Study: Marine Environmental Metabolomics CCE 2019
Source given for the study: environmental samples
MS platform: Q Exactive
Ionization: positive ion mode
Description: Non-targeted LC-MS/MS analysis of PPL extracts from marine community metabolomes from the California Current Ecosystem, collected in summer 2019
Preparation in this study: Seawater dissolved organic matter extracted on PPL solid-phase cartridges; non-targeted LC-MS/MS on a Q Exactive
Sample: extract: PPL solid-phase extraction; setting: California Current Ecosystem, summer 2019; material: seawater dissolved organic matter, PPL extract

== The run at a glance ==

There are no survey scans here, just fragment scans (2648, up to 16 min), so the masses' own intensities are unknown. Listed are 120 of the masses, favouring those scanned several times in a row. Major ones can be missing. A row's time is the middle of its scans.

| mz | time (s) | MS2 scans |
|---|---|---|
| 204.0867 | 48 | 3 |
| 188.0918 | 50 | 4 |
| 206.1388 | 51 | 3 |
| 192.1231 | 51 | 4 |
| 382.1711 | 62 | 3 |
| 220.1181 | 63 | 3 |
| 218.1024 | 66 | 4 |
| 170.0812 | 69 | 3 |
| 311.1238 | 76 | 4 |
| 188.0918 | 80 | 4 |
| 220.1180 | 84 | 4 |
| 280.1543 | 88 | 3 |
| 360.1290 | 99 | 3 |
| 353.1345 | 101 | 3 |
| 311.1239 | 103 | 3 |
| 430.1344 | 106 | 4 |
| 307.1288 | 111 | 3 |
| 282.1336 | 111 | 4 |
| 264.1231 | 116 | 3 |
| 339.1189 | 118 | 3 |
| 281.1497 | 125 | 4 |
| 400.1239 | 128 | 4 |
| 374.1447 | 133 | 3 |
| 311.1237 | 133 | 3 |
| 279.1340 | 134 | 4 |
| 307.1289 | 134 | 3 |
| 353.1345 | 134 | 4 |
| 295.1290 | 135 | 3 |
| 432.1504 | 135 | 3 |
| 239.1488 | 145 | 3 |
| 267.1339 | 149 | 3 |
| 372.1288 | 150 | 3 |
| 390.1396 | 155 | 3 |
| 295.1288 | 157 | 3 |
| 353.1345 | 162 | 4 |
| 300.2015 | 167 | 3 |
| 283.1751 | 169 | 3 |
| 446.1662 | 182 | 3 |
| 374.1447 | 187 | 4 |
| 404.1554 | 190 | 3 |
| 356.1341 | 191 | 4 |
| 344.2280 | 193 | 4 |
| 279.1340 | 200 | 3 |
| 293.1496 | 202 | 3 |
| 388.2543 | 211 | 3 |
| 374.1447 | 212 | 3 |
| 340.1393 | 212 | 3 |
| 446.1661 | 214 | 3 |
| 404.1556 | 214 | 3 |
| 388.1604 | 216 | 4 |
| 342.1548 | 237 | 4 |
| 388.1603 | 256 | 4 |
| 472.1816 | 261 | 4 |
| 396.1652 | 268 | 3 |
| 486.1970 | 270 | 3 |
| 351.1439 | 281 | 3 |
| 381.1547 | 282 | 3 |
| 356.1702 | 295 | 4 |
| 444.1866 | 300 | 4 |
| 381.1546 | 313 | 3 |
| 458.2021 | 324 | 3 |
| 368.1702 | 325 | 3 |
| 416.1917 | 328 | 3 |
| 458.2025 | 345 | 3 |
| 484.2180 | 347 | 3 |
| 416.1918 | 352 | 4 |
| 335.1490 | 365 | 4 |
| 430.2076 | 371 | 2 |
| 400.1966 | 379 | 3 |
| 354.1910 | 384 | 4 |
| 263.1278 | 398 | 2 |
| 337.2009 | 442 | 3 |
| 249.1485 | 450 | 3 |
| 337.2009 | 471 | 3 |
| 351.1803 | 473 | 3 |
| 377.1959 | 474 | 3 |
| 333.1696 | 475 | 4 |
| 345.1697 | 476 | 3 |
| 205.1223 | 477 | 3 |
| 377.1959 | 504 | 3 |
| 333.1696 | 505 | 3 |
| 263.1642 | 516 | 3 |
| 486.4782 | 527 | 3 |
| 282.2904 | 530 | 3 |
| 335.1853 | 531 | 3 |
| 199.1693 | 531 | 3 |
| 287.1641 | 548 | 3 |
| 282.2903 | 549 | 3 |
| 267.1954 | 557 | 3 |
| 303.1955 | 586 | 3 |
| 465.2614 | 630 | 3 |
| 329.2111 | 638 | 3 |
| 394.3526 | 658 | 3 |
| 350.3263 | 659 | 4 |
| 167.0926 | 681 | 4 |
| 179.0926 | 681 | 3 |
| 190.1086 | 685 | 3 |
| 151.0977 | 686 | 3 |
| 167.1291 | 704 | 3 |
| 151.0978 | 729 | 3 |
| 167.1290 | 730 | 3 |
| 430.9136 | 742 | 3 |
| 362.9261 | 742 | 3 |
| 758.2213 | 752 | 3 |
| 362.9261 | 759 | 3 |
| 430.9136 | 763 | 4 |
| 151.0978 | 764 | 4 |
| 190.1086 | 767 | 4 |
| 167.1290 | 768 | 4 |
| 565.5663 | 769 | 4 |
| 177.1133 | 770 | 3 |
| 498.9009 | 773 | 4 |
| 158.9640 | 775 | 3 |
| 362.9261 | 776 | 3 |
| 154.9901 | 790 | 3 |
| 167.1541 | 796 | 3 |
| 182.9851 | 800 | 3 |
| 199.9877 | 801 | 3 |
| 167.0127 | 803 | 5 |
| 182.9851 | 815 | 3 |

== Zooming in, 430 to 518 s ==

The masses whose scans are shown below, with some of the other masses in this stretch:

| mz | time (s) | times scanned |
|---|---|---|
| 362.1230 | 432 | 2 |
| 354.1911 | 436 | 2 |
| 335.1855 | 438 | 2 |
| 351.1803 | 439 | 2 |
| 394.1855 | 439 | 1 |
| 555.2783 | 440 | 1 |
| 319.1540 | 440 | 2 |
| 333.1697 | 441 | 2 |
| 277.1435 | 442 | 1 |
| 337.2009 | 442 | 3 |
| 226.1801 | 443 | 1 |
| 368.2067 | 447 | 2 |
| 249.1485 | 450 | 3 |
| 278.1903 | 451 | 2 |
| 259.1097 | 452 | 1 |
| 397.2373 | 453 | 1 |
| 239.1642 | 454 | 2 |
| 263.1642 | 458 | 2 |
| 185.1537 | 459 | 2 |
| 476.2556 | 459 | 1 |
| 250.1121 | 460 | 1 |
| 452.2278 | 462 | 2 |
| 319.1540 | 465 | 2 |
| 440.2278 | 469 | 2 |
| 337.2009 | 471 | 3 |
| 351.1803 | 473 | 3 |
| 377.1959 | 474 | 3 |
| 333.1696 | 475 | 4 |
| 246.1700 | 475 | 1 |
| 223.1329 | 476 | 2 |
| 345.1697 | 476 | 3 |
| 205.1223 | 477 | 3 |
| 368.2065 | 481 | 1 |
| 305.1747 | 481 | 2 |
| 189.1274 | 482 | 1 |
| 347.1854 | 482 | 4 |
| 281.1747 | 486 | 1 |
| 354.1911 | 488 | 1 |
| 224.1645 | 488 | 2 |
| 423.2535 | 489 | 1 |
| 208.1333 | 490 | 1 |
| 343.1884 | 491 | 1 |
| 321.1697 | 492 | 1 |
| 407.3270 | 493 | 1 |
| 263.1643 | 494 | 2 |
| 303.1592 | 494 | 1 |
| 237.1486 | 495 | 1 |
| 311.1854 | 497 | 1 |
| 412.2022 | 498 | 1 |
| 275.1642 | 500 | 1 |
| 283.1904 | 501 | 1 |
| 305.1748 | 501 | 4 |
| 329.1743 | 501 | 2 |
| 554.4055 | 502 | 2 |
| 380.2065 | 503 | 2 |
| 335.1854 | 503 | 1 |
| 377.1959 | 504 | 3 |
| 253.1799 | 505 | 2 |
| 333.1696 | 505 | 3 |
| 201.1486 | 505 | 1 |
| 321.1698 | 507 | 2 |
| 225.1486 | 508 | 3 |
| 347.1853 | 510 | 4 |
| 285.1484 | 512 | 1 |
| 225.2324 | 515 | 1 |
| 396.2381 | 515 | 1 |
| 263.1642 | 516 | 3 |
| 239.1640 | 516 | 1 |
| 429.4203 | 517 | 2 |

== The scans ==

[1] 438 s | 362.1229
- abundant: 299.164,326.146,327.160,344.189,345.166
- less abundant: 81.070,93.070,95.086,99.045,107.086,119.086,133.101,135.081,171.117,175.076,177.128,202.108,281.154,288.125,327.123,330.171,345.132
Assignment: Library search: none. No formula scored well. Mass differences fit C2H2O3 to 288.125. Fragments with one fitting formula: 135.081 C9H11O+, 119.086 C9H11+, 107.086 C8H11+, 99.045 C5H7O2+, 95.086 C7H11+, 93.070 C7H9+, 81.070 C6H9+.

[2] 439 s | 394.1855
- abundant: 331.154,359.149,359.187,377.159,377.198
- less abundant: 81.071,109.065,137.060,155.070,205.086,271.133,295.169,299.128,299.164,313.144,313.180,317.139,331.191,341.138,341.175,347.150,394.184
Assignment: Likely formula C20H24O7 ([M+NH4]+, ion C20H28NO7+).
Peak formulas, by exact mass: m/z 394.184 C20H28NO7+ (precursor); m/z 347.150 C19H23O6+ (CH5NO lost); m/z 331.154 C19H23O5+ (CH5NO2 lost); m/z 317.139 C18H21O5+ (C2H7NO2 lost); m/z 313.144 C19H21O4+; m/z 299.164 C19H23O3+ (CH5NO4 lost); m/z 299.128 C18H19O4+; m/z 271.133 C17H19O3+; m/z 205.086 C12H13O3+; m/z 155.070 C8H11O3+; m/z 137.060 C8H9O2+; m/z 109.065 C7H9O+; m/z 81.071 C6H9+

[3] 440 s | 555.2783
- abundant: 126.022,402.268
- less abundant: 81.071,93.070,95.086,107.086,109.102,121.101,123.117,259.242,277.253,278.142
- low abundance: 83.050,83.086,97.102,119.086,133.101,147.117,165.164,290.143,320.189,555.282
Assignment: Likely formula C24H46N2O8S2 ([M+H]+, ion C24H47N2O8S2+).
Peak formulas, by exact mass: m/z 555.282 C24H47N2O8S2+ (precursor); m/z 402.268 C21H40NO4S+; m/z 320.189 C15H30NO4S+; m/z 290.143 C13H24NO4S+; m/z 278.142 C12H24NO4S+; m/z 277.253 C19H33O+; m/z 165.164 C12H21+; m/z 147.117 C11H15+; m/z 126.022 C2H8NO3S+; m/z 123.117 C9H15+; m/z 119.086 C9H11+; m/z 109.102 C8H13+; m/z 107.086 C8H11+; m/z 97.102 C7H13+; m/z 95.086 C7H11+; m/z 93.070 C7H9+; m/z 83.086 C6H11+; m/z 83.050 C5H7O+; m/z 81.071 C6H9+

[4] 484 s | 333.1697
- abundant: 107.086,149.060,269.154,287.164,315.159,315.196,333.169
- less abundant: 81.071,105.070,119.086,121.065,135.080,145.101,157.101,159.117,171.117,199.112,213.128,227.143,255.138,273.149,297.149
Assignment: Composition C19H25O5+; not identified further.
Peak formulas, by exact mass: m/z 333.169 C19H25O5+ (precursor); m/z 315.159 C19H23O4+ (H2O lost); m/z 297.149 C19H21O3+ (2 H2O lost); m/z 287.164 C18H23O3+ (CH2O2 lost); m/z 273.149 C17H21O3+ (C2H4O2 lost); m/z 269.154 C18H21O2+ (CH2O2 + H2O lost); m/z 213.128 C15H17O+; m/z 199.112 C14H15O+; m/z 171.117 C13H15+; m/z 159.117 C12H15+; m/z 157.101 C12H13+; m/z 149.060 C9H9O2+; m/z 135.080 C9H11O+; m/z 121.065 C8H9O+; m/z 119.086 C9H11+; m/z 107.086 C8H11+; m/z 105.070 C8H9+; m/z 81.071 C6H9+

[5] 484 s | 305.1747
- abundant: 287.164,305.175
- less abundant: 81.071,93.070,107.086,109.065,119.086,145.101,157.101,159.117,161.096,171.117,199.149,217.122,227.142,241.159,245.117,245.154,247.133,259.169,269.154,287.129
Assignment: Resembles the [M+H]+ spectrum of parthenolide (C=C1C(=O)OC2C1CCC(C)=CCCC1(C)OC21, m/z 249.1485); the precursor differs by +C3H4O. Ion C18H25O4+, neutral C18H24O4. Treat the relationship as a lead only.
Peak formulas, by exact mass: m/z 305.175 C18H25O4+ (precursor); m/z 287.164 C18H23O3+ (H2O lost); m/z 269.154 C18H21O2+ (2 H2O lost); m/z 259.169 C17H23O2+ (CH2O2 lost); m/z 245.154 C16H21O2+ (C2H4O2 lost); m/z 245.117 C15H17O3+ (C3H8O lost); m/z 241.159 C17H21O+ (CH2O2 + H2O lost); m/z 217.122 C14H17O2+ (C4H8O2 lost); m/z 171.117 C13H15+; m/z 161.096 C11H13O+; m/z 159.117 C12H15+; m/z 157.101 C12H13+; m/z 119.086 C9H11+; m/z 109.065 C7H9O+; m/z 107.086 C8H11+; m/z 93.070 C7H9+; m/z 81.071 C6H9+

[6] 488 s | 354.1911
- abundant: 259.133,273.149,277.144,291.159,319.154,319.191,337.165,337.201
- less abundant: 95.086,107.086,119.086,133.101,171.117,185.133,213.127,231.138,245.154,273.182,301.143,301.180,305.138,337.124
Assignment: Likely formula C18H24O6 ([M+NH4]+, ion C18H28NO6+).
Peak formulas, by exact mass: m/z 337.165 C18H25O6+ (NH3 lost); m/z 305.138 C17H21O5+; m/z 301.143 C18H21O4+ (2 H2O + NH3 lost); m/z 291.159 C17H23O4+ (CH5NO2 lost); m/z 277.144 C16H21O4+ (C2H7NO2 lost); m/z 273.149 C17H21O3+; m/z 259.133 C16H19O3+; m/z 245.154 C16H21O2+; m/z 231.138 C15H19O2+; m/z 213.127 C15H17O+; m/z 185.133 C14H17+; m/z 171.117 C13H15+; m/z 119.086 C9H11+; m/z 107.086 C8H11+; m/z 95.086 C7H11+

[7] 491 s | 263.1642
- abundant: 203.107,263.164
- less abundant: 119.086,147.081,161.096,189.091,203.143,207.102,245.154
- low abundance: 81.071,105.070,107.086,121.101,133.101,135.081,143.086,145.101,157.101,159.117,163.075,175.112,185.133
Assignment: Composition C16H23O3+; not identified further.
Peak formulas, by exact mass: m/z 263.164 C16H23O3+ (precursor); m/z 245.154 C16H21O2+ (H2O lost); m/z 207.102 C12H15O3+ (C4H8 lost); m/z 203.143 C14H19O+ (C2H4O2 lost); m/z 203.107 C13H15O2+ (C3H8O lost); m/z 189.091 C12H13O2+ (C4H10O lost); m/z 185.133 C14H17+ (C2H6O3 lost); m/z 175.112 C12H15O+ (C4H8O2 lost); m/z 163.075 C10H11O2+; m/z 161.096 C11H13O+; m/z 159.117 C12H15+; m/z 157.101 C12H13+; m/z 147.081 C10H11O+; m/z 143.086 C11H11+; m/z 135.081 C9H11O+; m/z 119.086 C9H11+; m/z 107.086 C8H11+; m/z 105.070 C8H9+; m/z 81.071 C6H9+

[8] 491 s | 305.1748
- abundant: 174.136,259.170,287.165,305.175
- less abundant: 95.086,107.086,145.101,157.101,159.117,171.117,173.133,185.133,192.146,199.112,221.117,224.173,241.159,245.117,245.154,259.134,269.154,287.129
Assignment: Composition C18H25O4+; not identified further.
Candidates for C18H24O4 [M+H]+, with the chance of each: C=C1CCC(C2CC(=O)OC2=O)C(=O)CCC2C1CC2(C)C, p=43%; CC(C)C12OC1C=C1C3(C)CCC(O)CC3CC3OC13C2=O, p=5%; CC(C)=C1C(=O)OC2CCC3C(=C(C)C)C(=O)OC3CCC12, p=3%; something else, p=49%
Peak formulas, by exact mass: m/z 305.175 C18H25O4+ (precursor); m/z 287.165 C18H23O3+ (H2O lost); m/z 269.154 C18H21O2+ (2 H2O lost); m/z 259.170 C17H23O2+ (CH2O2 lost); m/z 259.134 C16H19O3+ (C2H6O lost); m/z 245.154 C16H21O2+ (C2H4O2 lost); m/z 245.117 C15H17O3+ (C3H8O lost); m/z 241.159 C17H21O+ (CH2O2 + H2O lost); m/z 221.117 C13H17O3+ (C5H8O lost); m/z 199.112 C14H15O+; m/z 185.133 C14H17+; m/z 173.133 C13H17+; m/z 171.117 C13H15+; m/z 159.117 C12H15+; m/z 157.101 C12H13+; m/z 107.086 C8H11+; m/z 95.086 C7H11+

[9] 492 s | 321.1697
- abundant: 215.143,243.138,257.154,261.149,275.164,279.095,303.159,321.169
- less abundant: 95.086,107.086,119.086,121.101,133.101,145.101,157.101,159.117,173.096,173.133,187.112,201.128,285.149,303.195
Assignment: Likely formula C18H24O5 ([M+H]+, ion C18H25O5+).
Peak formulas, by exact mass: m/z 321.169 C18H25O5+ (precursor); m/z 303.159 C18H23O4+ (H2O lost); m/z 285.149 C18H21O3+ (2 H2O lost); m/z 261.149 C16H21O3+ (C2H4O2 lost); m/z 257.154 C17H21O2+ (CH2O2 + H2O lost); m/z 243.138 C16H19O2+ (C2H6O3 lost); m/z 201.128 C14H17O+; m/z 187.112 C13H15O+; m/z 173.133 C13H17+; m/z 173.096 C12H13O+; m/z 159.117 C12H15+; m/z 157.101 C12H13+; m/z 119.086 C9H11+; m/z 107.086 C8H11+; m/z 95.086 C7H11+

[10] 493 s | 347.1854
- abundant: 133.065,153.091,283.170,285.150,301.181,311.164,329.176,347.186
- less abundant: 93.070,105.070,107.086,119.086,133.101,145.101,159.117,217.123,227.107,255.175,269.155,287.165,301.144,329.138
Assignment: Composition C20H27O5+; not identified further.
Peak formulas, by exact mass: m/z 347.186 C20H27O5+ (precursor); m/z 329.176 C20H25O4+ (H2O lost); m/z 301.181 C19H25O3+ (CH2O2 lost); m/z 301.144 C18H21O4+ (C2H6O lost); m/z 287.165 C18H23O3+ (C2H4O2 lost); m/z 285.150 C18H21O3+ (C2H6O2 lost); m/z 283.170 C19H23O2+ (CH2O2 + H2O lost); m/z 269.155 C18H21O2+ (C2H6O3 lost); m/z 255.175 C18H23O+ (C2H4O4 lost); m/z 227.107 C15H15O2+; m/z 217.123 C14H17O2+; m/z 159.117 C12H15+; m/z 153.091 C9H13O2+; m/z 133.065 C9H9O+; m/z 119.086 C9H11+; m/z 107.086 C8H11+; m/z 105.070 C8H9+; m/z 93.070 C7H9+

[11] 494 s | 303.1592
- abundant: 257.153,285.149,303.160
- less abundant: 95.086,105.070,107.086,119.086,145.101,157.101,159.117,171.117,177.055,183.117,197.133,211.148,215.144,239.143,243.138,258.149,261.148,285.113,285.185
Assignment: Composition C18H23O4+; not identified further.
Peak formulas, by exact mass: m/z 303.160 C18H23O4+ (precursor); m/z 285.149 C18H21O3+ (H2O lost); m/z 239.143 C17H19O+ (CH2O2 + H2O lost); m/z 215.144 C15H19O+ (C3H4O3 lost); m/z 211.148 C16H19+ (C2H4O4 lost); m/z 197.133 C15H17+; m/z 183.117 C14H15+; m/z 177.055 C10H9O3+; m/z 171.117 C13H15+; m/z 159.117 C12H15+; m/z 157.101 C12H13+; m/z 119.086 C9H11+; m/z 107.086 C8H11+; m/z 105.070 C8H9+; m/z 95.086 C7H11+

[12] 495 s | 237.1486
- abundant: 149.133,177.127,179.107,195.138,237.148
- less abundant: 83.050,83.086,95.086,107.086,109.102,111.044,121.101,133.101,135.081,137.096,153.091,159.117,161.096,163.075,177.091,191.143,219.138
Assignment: Composition C14H21O3+; not identified further.
Peak formulas, by exact mass: m/z 237.148 C14H21O3+ (precursor); m/z 219.138 C14H19O2+ (H2O lost); m/z 195.138 C12H19O2+ (C2H2O lost); m/z 191.143 C13H19O+ (CH2O2 lost); m/z 179.107 C11H15O2+ (C3H6O lost); m/z 177.127 C12H17O+ (C2H4O2 lost); m/z 177.091 C11H13O2+ (C3H8O lost); m/z 163.075 C10H11O2+ (C4H10O lost); m/z 161.096 C11H13O+ (C3H8O2 lost); m/z 159.117 C12H15+ (C2H6O3 lost); m/z 153.091 C9H13O2+ (C5H8O lost); m/z 149.133 C11H17+ (C3H4O3 lost); m/z 137.096 C9H13O+; m/z 135.081 C9H11O+; m/z 111.044 C6H7O2+; m/z 109.102 C8H13+; m/z 107.086 C8H11+; m/z 95.086 C7H11+; m/z 83.086 C6H11+; m/z 83.050 C5H7O+

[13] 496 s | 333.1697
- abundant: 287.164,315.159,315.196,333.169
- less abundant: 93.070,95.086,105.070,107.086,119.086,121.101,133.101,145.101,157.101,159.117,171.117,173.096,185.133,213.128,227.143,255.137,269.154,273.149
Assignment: Composition C19H25O5+; not identified further.
Peak formulas, by exact mass: m/z 333.169 C19H25O5+ (precursor); m/z 315.159 C19H23O4+ (H2O lost); m/z 287.164 C18H23O3+ (CH2O2 lost); m/z 273.149 C17H21O3+ (C2H4O2 lost); m/z 269.154 C18H21O2+ (CH2O2 + H2O lost); m/z 227.143 C16H19O+; m/z 213.128 C15H17O+; m/z 185.133 C14H17+; m/z 173.096 C12H13O+; m/z 171.117 C13H15+; m/z 159.117 C12H15+; m/z 157.101 C12H13+; m/z 119.086 C9H11+; m/z 107.086 C8H11+; m/z 105.070 C8H9+; m/z 95.086 C7H11+; m/z 93.070 C7H9+

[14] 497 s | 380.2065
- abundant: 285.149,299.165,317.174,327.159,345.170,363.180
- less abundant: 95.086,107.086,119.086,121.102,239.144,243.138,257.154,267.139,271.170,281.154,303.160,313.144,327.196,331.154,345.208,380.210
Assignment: Likely formula C20H26O6 ([M+NH4]+, ion C20H30NO6+).
Peak formulas, by exact mass: m/z 380.210 C20H30NO6+ (precursor); m/z 363.180 C20H27O6+ (NH3 lost); m/z 345.170 C20H25O5+ (H2O + NH3 lost); m/z 331.154 C19H23O5+; m/z 327.159 C20H23O4+ (2 H2O + NH3 lost); m/z 313.144 C19H21O4+; m/z 303.160 C18H23O4+ (C2H7NO2 lost); m/z 299.165 C19H23O3+; m/z 285.149 C18H21O3+; m/z 281.154 C19H21O2+; m/z 271.170 C18H23O2+; m/z 267.139 C18H19O2+; m/z 257.154 C17H21O2+; m/z 243.138 C16H19O2+; m/z 239.144 C17H19O+; m/z 119.086 C9H11+; m/z 107.086 C8H11+; m/z 95.086 C7H11+

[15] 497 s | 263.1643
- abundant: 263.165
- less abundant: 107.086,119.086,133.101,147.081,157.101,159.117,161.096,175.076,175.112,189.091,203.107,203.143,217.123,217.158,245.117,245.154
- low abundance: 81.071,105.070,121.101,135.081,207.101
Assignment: Level 3: related to the [M+H]+ ion of Damsin, C=C1C(=O)OC2C1CCC(C)C1CCC(=O)C12C, with +CH2 (+14.0157 Da). So [M+H]+ of C16H22O3. The scaffold is a hypothesis.
Peak formulas, by exact mass: m/z 263.165 C16H23O3+ (precursor); m/z 245.154 C16H21O2+ (H2O lost); m/z 203.143 C14H19O+ (C2H4O2 lost); m/z 203.107 C13H15O2+ (C3H8O lost); m/z 189.091 C12H13O2+ (C4H10O lost); m/z 175.112 C12H15O+ (C4H8O2 lost); m/z 175.076 C11H11O2+ (C5H12O lost); m/z 161.096 C11H13O+; m/z 159.117 C12H15+; m/z 157.101 C12H13+; m/z 147.081 C10H11O+; m/z 135.081 C9H11O+; m/z 119.086 C9H11+; m/z 107.086 C8H11+; m/z 105.070 C8H9+; m/z 81.071 C6H9+

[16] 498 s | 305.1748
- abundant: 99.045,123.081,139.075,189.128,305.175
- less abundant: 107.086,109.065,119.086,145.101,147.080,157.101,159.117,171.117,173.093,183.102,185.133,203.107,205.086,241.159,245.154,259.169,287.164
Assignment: Composition C18H25O4+; not identified further.
Peak formulas, by exact mass: m/z 305.175 C18H25O4+ (precursor); m/z 287.164 C18H23O3+ (H2O lost); m/z 245.154 C16H21O2+ (C2H4O2 lost); m/z 241.159 C17H21O+ (CH2O2 + H2O lost); m/z 205.086 C12H13O3+; m/z 203.107 C13H15O2+; m/z 189.128 C13H17O+; m/z 185.133 C14H17+; m/z 183.102 C10H15O3+; m/z 171.117 C13H15+; m/z 159.117 C12H15+; m/z 157.101 C12H13+; m/z 147.080 C10H11O+; m/z 139.075 C8H11O2+; m/z 123.081 C8H11O+; m/z 119.086 C9H11+; m/z 109.065 C7H9O+; m/z 107.086 C8H11+; m/z 99.045 C5H7O2+

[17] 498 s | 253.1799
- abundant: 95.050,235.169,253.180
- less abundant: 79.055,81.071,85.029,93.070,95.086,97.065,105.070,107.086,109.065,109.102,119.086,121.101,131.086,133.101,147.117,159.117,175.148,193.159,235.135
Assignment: Likely formula C15H24O3 ([M+H]+, ion C15H25O3+).
Peak formulas, by exact mass: m/z 253.180 C15H25O3+ (precursor); m/z 235.169 C15H23O2+ (H2O lost); m/z 193.159 C13H21O+ (C2H4O2 lost); m/z 175.148 C13H19+ (C2H6O3 lost); m/z 159.117 C12H15+; m/z 147.117 C11H15+; m/z 131.086 C10H11+; m/z 119.086 C9H11+; m/z 109.102 C8H13+; m/z 109.065 C7H9O+; m/z 107.086 C8H11+; m/z 105.070 C8H9+; m/z 97.065 C6H9O+; m/z 95.086 C7H11+; m/z 95.050 C6H7O+; m/z 93.070 C7H9+; m/z 85.029 C4H5O2+; m/z 81.071 C6H9+; m/z 79.055 C6H7+

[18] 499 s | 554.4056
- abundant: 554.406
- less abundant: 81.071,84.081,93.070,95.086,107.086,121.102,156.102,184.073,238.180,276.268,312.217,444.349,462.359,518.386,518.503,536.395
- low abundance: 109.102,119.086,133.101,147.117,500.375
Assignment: Level 4: C31H55NO7 | [M+H]+.
Peak formulas, by exact mass: m/z 554.406 C31H56NO7+ (precursor); m/z 536.395 C31H54NO6+ (H2O lost); m/z 518.386 C31H52NO5+ (2 H2O lost); m/z 500.375 C31H50NO4+ (3 H2O lost); m/z 462.359 C28H48NO4+ (C3H8O3 lost); m/z 444.349 C28H46NO3+; m/z 312.217 C17H30NO4+; m/z 238.180 C14H24NO2+; m/z 156.102 C8H14NO2+; m/z 147.117 C11H15+; m/z 119.086 C9H11+; m/z 109.102 C8H13+; m/z 107.086 C8H11+; m/z 95.086 C7H11+; m/z 93.070 C7H9+; m/z 84.081 C5H10N+; m/z 81.071 C6H9+

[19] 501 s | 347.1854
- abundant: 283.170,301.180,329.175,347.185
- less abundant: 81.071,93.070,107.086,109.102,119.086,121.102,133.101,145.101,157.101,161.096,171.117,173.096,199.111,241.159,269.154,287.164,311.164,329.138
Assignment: Composition C20H27O5+; not identified further.
Peak formulas, by exact mass: m/z 347.185 C20H27O5+ (precursor); m/z 329.175 C20H25O4+ (H2O lost); m/z 301.180 C19H25O3+ (CH2O2 lost); m/z 287.164 C18H23O3+ (C2H4O2 lost); m/z 283.170 C19H23O2+ (CH2O2 + H2O lost); m/z 269.154 C18H21O2+ (C2H6O3 lost); m/z 241.159 C17H21O+; m/z 173.096 C12H13O+; m/z 171.117 C13H15+; m/z 161.096 C11H13O+; m/z 157.101 C12H13+; m/z 119.086 C9H11+; m/z 109.102 C8H13+; m/z 107.086 C8H11+; m/z 93.070 C7H9+; m/z 81.071 C6H9+

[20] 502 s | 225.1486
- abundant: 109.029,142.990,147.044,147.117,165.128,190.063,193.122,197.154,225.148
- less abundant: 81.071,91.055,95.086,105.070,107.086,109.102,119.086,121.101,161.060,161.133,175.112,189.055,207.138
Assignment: Composition C13H21O3+; not identified further.
Peak formulas, by exact mass: m/z 225.148 C13H21O3+ (precursor); m/z 207.138 C13H19O2+ (H2O lost); m/z 197.154 C12H21O2+ (CO lost); m/z 193.122 C12H17O2+ (CH4O lost); m/z 175.112 C12H15O+; m/z 165.128 C11H17O+ (C2H4O2 lost); m/z 161.133 C12H17+ (CH2O2 + H2O lost); m/z 147.117 C11H15+ (C2H6O3 lost); m/z 119.086 C9H11+; m/z 109.102 C8H13+; m/z 109.029 C6H5O2+; m/z 107.086 C8H11+; m/z 105.070 C8H9+; m/z 95.086 C7H11+; m/z 91.055 C7H7+; m/z 81.071 C6H9+

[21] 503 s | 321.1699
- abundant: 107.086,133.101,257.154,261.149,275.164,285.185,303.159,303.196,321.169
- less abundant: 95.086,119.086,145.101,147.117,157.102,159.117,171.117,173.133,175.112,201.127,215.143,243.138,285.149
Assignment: Likely formula C18H24O5 ([M+H]+, ion C18H25O5+).
Peak formulas, by exact mass: m/z 321.169 C18H25O5+ (precursor); m/z 303.159 C18H23O4+ (H2O lost); m/z 285.149 C18H21O3+ (2 H2O lost); m/z 275.164 C17H23O3+ (CH2O2 lost); m/z 261.149 C16H21O3+ (C2H4O2 lost); m/z 257.154 C17H21O2+ (CH2O2 + H2O lost); m/z 201.127 C14H17O+; m/z 175.112 C12H15O+; m/z 173.133 C13H17+; m/z 171.117 C13H15+; m/z 159.117 C12H15+; m/z 157.102 C12H13+; m/z 147.117 C11H15+; m/z 119.086 C9H11+; m/z 107.086 C8H11+; m/z 95.086 C7H11+

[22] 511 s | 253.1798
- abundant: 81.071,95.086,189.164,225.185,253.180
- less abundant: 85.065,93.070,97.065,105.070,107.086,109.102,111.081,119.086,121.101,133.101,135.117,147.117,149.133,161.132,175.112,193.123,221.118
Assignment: Composition C15H25O3+; not identified further.
Peak formulas, by exact mass: m/z 253.180 C15H25O3+ (precursor); m/z 225.185 C14H25O2+ (CO lost); m/z 193.123 C12H17O2+ (C3H8O lost); m/z 189.164 C14H21+ (CH2O2 + H2O lost); m/z 175.112 C12H15O+; m/z 161.132 C12H17+ (C3H8O3 lost); m/z 149.133 C11H17+; m/z 147.117 C11H15+; m/z 135.117 C10H15+; m/z 119.086 C9H11+; m/z 111.081 C7H11O+; m/z 109.102 C8H13+; m/z 107.086 C8H11+; m/z 105.070 C8H9+; m/z 97.065 C6H9O+; m/z 95.086 C7H11+; m/z 93.070 C7H9+; m/z 85.065 C5H9O+; m/z 81.071 C6H9+

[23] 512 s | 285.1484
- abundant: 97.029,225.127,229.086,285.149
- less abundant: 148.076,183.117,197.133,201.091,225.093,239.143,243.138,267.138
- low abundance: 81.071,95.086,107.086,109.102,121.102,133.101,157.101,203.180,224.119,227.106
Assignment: Composition C18H21O3+; not identified further.
Peak formulas, by exact mass: m/z 285.149 C18H21O3+ (precursor); m/z 267.138 C18H19O2+ (H2O lost); m/z 243.138 C16H19O2+ (C2H2O lost); m/z 239.143 C17H19O+ (CH2O2 lost); m/z 229.086 C14H13O3+ (C4H8 lost); m/z 225.127 C16H17O+ (C2H4O2 lost); m/z 201.091 C13H13O2+ (C5H8O lost); m/z 197.133 C15H17+ (C3H4O3 lost); m/z 183.117 C14H15+; m/z 157.101 C12H13+; m/z 109.102 C8H13+; m/z 107.086 C8H11+; m/z 97.029 C5H5O2+; m/z 95.086 C7H11+; m/z 81.071 C6H9+

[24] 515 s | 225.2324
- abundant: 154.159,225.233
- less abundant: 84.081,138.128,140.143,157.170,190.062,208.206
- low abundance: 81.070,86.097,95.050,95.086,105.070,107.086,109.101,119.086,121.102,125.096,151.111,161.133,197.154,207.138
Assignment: Likely formula C14H28N2 ([M+H]+, ion C14H29N2+).
Peak formulas, by exact mass: m/z 225.233 C14H29N2+ (precursor); m/z 208.206 C14H26N+ (NH3 lost); m/z 157.170 C9H21N2+ (C5H8 lost); m/z 154.159 C10H20N+ (C4H9N lost); m/z 140.143 C9H18N+ (C5H11N lost); m/z 138.128 C9H16N+ (C5H13N lost); m/z 119.086 C9H11+; m/z 109.101 C8H13+; m/z 107.086 C8H11+; m/z 105.070 C8H9+; m/z 95.086 C7H11+; m/z 86.097 C5H12N+; m/z 84.081 C5H10N+; m/z 81.070 C6H9+

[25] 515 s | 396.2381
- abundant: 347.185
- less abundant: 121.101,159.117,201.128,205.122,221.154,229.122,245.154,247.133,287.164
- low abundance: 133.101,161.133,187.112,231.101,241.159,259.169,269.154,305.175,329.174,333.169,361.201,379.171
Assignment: Likely formula C21H30O6 ([M+NH4]+, ion C21H34NO6+).
Peak formulas, by exact mass: m/z 361.201 C21H29O5+ (H2O + NH3 lost); m/z 347.185 C20H27O5+; m/z 269.154 C18H21O2+; m/z 259.169 C17H23O2+; m/z 245.154 C16H21O2+; m/z 221.154 C14H21O2+; m/z 205.122 C13H17O2+; m/z 201.128 C14H17O+; m/z 187.112 C13H15O+; m/z 161.133 C12H17+; m/z 159.117 C12H15+

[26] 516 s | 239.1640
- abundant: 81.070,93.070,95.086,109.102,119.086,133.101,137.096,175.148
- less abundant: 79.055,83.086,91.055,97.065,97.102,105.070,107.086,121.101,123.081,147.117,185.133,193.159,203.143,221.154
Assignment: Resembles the [M+H-H2O]+ spectrum of Brassylic acid (O=C(O)CCCCCCCCCCCC(=O)O, m/z 227.1642); the precursor differs by +C. Ion formula C14H23O3+. Treat the relationship as a lead only.
Peak formulas, by exact mass: m/z 221.154 C14H21O2+ (H2O lost); m/z 203.143 C14H19O+ (2 H2O lost); m/z 193.159 C13H21O+ (CH2O2 lost); m/z 185.133 C14H17+ (3 H2O lost); m/z 175.148 C13H19+ (CH2O2 + H2O lost); m/z 147.117 C11H15+ (C3H8O3 lost); m/z 137.096 C9H13O+; m/z 123.081 C8H11O+; m/z 119.086 C9H11+; m/z 109.102 C8H13+; m/z 107.086 C8H11+; m/z 105.070 C8H9+; m/z 97.102 C7H13+; m/z 97.065 C6H9O+; m/z 95.086 C7H11+; m/z 93.070 C7H9+; m/z 91.055 C7H7+; m/z 83.086 C6H11+; m/z 81.070 C6H9+; m/z 79.055 C6H7+

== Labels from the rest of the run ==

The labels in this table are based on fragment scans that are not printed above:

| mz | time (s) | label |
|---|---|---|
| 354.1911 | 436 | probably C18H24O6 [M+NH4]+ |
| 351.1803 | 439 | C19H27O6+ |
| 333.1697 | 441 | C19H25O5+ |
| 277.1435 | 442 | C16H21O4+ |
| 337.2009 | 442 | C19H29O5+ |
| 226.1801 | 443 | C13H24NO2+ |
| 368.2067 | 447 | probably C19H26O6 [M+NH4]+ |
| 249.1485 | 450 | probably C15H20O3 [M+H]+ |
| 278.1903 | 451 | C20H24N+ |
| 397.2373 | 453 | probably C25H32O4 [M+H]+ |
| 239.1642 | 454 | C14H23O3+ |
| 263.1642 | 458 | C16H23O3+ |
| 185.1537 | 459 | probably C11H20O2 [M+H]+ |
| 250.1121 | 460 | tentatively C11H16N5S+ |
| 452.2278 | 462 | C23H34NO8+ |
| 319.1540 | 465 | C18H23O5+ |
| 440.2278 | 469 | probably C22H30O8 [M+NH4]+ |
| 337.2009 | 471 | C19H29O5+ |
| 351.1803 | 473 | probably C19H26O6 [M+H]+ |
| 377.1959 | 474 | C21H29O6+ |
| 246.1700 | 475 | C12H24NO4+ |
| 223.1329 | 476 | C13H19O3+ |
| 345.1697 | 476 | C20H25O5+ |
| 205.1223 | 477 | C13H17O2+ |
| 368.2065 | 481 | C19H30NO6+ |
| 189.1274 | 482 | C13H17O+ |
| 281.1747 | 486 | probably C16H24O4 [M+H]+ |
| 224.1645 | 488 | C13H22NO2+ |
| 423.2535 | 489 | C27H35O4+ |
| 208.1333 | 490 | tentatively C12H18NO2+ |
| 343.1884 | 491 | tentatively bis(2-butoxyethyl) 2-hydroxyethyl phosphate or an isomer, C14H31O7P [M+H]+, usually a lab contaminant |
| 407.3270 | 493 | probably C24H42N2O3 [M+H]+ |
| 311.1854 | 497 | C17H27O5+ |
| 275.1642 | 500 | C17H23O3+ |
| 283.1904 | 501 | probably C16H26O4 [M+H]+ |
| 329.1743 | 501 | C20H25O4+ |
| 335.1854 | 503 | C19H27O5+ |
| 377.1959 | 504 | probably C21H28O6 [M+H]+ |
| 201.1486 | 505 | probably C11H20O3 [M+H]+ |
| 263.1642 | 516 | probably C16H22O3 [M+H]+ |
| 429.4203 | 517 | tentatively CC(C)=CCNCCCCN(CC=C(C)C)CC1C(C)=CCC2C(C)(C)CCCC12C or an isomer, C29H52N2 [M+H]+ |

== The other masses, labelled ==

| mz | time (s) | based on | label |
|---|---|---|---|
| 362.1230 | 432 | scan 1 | not assigned |
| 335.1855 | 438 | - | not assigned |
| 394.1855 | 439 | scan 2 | probably C20H24O7 [M+NH4]+ |
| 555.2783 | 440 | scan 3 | probably C24H46N2O8S2 [M+H]+ |
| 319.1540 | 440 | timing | probably [M+H-H2O]+ of the molecule that gives 354.1911 (C18H24O6) |
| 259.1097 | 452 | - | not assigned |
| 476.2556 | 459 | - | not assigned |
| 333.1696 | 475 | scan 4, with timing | probably [M+H-H2O]+ of the molecule that gives 351.1803 (C19H26O6) |
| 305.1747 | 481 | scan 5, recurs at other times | probably C18H24O4 [M+H]+ (perhaps background, or a peak's tail) |
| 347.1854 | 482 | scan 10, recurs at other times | C20H27O5+ (perhaps background, or a peak's tail) |
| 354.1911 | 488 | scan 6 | probably C18H24O6 [M+NH4]+ |
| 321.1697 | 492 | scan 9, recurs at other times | probably C18H24O5 [M+H]+ (perhaps background, or a peak's tail) |
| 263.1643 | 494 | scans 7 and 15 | probably C16H22O3 [M+H]+ |
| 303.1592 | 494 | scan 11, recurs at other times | C18H23O4+ (perhaps background, or a peak's tail) |
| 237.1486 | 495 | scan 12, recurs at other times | C14H21O3+ (perhaps background, or a peak's tail) |
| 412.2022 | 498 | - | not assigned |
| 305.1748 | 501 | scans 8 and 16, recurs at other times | C18H25O4+ (perhaps background, or a peak's tail) |
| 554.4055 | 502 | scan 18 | probably C31H55NO7 [M+H]+ |
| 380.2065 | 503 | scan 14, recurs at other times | probably C20H26O6 [M+NH4]+ (perhaps background, or a peak's tail) |
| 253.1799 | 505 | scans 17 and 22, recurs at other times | probably C15H24O3 [M+H]+ (perhaps background, or a peak's tail) |
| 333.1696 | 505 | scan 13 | C19H25O5+ |
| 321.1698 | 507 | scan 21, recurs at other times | probably C18H24O5 [M+H]+ (perhaps background, or a peak's tail) |
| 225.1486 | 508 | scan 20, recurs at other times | C13H21O3+ (perhaps background, or a peak's tail) |
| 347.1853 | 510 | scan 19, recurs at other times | C20H27O5+ (perhaps background, or a peak's tail) |
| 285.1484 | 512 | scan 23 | C18H21O3+ |
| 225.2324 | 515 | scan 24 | probably C14H28N2 [M+H]+ |
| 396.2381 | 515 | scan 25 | probably C21H30O6 [M+NH4]+ |
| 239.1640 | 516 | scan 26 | C14H23O3+ |

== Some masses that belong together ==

- At 436 s, 2 masses probably come from one molecule, C18H24O6: 354.1911 [M+NH4]+ and 319.1540 [M+H-H2O]+.
- At 473 s, 2 masses probably come from one molecule, C19H26O6: 351.1803 [M+H]+ and 333.1696 [M+H-H2O]+.